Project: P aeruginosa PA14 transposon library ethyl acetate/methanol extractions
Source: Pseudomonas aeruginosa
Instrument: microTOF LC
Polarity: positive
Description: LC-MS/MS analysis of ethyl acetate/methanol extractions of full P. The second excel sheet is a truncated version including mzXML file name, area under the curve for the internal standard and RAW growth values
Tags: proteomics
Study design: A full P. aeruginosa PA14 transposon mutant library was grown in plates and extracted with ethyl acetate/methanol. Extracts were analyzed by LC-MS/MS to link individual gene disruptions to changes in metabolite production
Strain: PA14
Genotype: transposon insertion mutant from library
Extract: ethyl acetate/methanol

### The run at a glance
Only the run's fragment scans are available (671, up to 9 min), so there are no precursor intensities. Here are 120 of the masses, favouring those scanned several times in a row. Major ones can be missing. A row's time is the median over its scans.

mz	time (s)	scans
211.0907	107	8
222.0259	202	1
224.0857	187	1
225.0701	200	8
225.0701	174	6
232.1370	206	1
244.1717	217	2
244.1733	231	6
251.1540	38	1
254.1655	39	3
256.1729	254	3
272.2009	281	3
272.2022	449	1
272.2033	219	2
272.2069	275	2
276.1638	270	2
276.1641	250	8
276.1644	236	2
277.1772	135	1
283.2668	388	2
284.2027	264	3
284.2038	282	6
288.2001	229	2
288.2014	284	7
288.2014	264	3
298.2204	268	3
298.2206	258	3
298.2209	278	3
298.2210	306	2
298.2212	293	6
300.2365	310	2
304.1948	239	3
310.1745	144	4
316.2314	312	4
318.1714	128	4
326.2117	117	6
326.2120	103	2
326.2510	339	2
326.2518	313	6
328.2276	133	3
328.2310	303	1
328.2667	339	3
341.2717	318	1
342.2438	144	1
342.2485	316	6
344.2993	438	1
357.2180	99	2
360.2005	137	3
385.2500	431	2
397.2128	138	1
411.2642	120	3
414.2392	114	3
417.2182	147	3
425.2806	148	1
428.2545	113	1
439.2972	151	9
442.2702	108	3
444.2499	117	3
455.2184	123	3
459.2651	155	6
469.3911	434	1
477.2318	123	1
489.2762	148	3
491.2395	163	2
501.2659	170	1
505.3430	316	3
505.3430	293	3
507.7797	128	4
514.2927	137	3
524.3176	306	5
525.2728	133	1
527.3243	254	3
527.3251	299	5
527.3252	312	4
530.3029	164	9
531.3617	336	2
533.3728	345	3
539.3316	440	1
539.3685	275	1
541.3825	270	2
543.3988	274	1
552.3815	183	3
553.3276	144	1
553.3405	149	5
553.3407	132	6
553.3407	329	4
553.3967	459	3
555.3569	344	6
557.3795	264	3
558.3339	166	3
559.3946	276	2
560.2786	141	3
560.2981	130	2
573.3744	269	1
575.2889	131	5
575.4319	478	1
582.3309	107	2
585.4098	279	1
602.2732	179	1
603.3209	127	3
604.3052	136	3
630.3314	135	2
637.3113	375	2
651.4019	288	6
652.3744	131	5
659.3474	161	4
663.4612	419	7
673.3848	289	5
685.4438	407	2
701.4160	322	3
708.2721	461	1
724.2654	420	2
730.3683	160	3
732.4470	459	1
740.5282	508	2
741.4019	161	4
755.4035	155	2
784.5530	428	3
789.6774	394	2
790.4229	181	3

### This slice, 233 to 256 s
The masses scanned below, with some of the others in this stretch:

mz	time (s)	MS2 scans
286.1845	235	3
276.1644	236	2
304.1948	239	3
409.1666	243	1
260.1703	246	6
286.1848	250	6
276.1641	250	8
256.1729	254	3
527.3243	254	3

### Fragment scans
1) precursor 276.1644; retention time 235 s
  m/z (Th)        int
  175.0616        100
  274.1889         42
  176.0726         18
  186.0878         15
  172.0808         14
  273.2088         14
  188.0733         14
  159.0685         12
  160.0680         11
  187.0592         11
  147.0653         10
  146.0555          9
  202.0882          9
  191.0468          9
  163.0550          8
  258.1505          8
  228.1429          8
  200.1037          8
Likely calcium adduct ion: CaC15H26NO+. A better scan would help confirm this.

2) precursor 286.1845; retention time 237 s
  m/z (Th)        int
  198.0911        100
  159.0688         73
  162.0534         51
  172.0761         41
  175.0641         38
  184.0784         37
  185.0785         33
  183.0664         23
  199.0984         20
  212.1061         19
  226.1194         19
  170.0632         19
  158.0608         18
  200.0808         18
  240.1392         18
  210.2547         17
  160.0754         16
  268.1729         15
[M+H]+ of C18H23NO2; best candidate, uncertain: 1-hydroxy-2-(non-1-en-1-yl)quinolin-4-one, CCCCCCCC=Cc1cc(=O)c2ccccc2n1O.
Peak assignments: 158.0608 C10H8NO+ | 160.0754 C10H10NO+ | 162.0534 C9H8NO2+ | 172.0761 C11H10NO+ | 198.0911 C13H12NO+ | 212.1061 C14H14NO+ | 240.1392 C16H18NO+
Structure candidates for C18H23NO2 [M+H]+, most likely first: 1-hydroxy-2-(non-1-en-1-yl)quinolin-4-one, CCCCCCCC=Cc1cc(=O)c2ccccc2n1O (0.55) | CCCCCC=CCc1c(C)c(O)c2ccccc2[n+]1[O-] (0.17) | not listed (0.28)

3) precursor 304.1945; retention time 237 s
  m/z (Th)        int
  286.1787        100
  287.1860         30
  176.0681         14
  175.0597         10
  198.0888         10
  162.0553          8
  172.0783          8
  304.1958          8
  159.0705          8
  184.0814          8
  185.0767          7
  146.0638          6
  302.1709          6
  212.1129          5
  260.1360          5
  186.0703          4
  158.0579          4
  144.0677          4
Tentative composition C18H26NO3+. A better scan would help confirm this.
Peak assignments: 162.0553 C9H8NO2+ | 286.1787 C18H24NO2+

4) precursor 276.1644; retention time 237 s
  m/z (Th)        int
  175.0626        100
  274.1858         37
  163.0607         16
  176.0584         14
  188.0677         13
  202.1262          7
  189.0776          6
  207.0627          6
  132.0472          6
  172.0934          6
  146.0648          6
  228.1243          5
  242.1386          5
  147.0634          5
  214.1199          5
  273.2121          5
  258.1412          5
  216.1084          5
Likely calcium adduct ion: CaC15H26NO+. A better scan would help confirm this.

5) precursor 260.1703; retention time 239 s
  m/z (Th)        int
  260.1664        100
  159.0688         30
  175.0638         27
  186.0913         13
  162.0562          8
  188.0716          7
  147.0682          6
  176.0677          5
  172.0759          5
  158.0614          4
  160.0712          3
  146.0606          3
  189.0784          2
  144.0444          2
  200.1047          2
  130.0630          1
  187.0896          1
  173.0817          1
Likely calcium adduct ion: CaC15H26N+.

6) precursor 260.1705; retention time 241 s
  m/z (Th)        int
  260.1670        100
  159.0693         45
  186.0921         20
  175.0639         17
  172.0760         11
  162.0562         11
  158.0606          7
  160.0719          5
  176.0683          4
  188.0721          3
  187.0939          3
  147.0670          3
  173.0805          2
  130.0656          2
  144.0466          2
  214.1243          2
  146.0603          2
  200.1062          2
Likely calcium adduct ion: CaC15H26N+.

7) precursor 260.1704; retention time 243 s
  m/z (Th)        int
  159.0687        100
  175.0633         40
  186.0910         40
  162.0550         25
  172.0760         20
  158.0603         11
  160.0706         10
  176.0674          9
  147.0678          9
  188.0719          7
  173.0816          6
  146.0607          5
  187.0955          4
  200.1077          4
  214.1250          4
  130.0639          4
Likely calcium adduct ion: CaC15H26N+.

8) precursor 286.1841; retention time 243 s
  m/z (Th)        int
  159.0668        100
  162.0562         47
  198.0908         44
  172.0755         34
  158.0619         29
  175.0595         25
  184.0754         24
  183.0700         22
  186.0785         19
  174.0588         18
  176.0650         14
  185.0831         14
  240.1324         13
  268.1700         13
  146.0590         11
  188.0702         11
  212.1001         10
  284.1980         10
Tentatively CCCCCC=CCc1c(C)c(O)c2ccccc2[n+]1[O-] or a related isomer (C18H23NO2, [M+H]+).
Peak assignments: 146.0590 C9H8NO+ | 162.0562 C9H8NO2+ | 172.0755 C11H10NO+ | 184.0754 C12H10NO+ | 188.0702 C11H10NO2+ | 198.0908 C13H12NO+ | 268.1700 C18H22NO+
Structure candidates for C18H23NO2 [M+H]+, most likely first: CCCCCC=CCc1c(C)c(O)c2ccccc2[n+]1[O-] (0.19) | not listed (0.81)

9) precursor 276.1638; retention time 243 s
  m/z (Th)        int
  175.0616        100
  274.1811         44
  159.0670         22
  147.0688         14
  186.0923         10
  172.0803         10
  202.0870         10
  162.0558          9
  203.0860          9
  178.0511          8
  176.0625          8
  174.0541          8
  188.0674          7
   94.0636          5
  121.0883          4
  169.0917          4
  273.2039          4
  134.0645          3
Likely calcium adduct ion: CaC15H26NO+. A better scan would help confirm this.

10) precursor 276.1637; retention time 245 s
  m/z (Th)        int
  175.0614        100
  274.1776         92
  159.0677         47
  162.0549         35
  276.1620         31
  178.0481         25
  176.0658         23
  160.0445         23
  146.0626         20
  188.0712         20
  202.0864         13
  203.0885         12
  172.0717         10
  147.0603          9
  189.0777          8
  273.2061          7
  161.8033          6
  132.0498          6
Likely formula C16H21NO3 ([M+H]+, ion C16H22NO3+).
Peak assignments: 162.0549 C9H8NO2+ | 178.0481 C9H8NO3+ | 188.0712 C11H10NO2+ | 202.0864 C12H12NO2+ | 276.1620 precursor
Structure candidates, most likely first: 2-heptyl-1,3-dihydroxyquinolin-4-one, CCCCCCCc1c(O)c(=O)c2ccccc2n1O as [M+H]+ (0.14) | 1-hydroxy-2-(7-hydroxyheptyl)quinolin-1-ium-4-ol, OCCCCCCCc1cc(O)c2ccccc2[n+]1O as [M+H]+ (0.11) | 3-hydroxy-2-(7-hydroxyheptyl)-1H-quinolin-4-one, OCCCCCCCc1nc2ccccc2c(O)c1O as [M+H]+ (in silico) (0.11) | not listed (0.64)

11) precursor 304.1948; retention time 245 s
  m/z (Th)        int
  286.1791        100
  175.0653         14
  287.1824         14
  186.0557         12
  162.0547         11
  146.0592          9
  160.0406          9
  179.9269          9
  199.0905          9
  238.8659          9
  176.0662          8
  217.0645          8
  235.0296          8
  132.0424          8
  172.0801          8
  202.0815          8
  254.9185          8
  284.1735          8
Tentative composition C18H26NO3+. A better scan would help confirm this.
Peak assignments: 132.0424 C8H6NO+ | 146.0592 C9H8NO+ | 160.0406 C9H6NO2+ | 162.0547 C9H8NO2+ | 286.1791 C18H24NO2+

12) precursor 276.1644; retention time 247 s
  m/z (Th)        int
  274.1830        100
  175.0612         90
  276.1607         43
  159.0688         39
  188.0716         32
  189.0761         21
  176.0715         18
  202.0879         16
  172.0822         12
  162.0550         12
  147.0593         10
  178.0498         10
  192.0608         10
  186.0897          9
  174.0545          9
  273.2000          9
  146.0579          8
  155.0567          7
Likely calcium adduct ion: CaC15H26NO+. A better scan would help confirm this.

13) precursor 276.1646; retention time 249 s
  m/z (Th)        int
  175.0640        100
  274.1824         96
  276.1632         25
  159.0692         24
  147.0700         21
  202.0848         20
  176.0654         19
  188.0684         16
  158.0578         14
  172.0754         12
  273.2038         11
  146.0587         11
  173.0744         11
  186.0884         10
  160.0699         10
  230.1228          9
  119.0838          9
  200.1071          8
Likely calcium adduct ion: CaC15H26NO+. A better scan would help confirm this.

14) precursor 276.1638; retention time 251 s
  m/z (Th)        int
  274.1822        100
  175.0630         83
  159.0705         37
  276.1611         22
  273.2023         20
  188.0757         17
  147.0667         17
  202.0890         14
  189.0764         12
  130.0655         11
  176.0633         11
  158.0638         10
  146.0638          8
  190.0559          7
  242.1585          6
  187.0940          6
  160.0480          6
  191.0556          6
Likely formula C16H21NO3 ([M+H]+, ion C16H22NO3+). Much of the strong signal is not assigned to this ion.

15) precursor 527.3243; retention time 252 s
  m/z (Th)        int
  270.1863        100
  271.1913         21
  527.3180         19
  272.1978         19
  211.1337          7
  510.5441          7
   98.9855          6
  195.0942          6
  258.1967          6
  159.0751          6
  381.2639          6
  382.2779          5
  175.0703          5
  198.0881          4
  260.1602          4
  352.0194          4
Tentative composition C26H48NaO9+. Much of the strong signal is not assigned to this ion.

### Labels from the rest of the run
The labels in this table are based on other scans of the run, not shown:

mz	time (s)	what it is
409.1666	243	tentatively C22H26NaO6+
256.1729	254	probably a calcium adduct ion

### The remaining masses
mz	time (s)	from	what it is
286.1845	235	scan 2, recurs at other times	tentatively 1-hydroxy-2-(non-1-en-1-yl)quinolin-4-one, C18H23NO2 [M+H]+ (perhaps background, or a peak's tail)
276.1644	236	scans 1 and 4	probably a calcium adduct ion
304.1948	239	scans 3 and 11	tentatively C18H26NO3+
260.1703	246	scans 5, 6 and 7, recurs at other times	probably a calcium adduct ion (perhaps background, or a peak's tail)
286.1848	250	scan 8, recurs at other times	tentatively CCCCCC=CCc1c(C)c(O)c2ccccc2[n+]1[O-] or an isomer, C18H23NO2 [M+H]+ (perhaps background, or a peak's tail)
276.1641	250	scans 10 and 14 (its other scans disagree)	probably C16H21NO3 [M+H]+
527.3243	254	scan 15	tentatively C26H48NaO9+ (the spectrum may be mixed)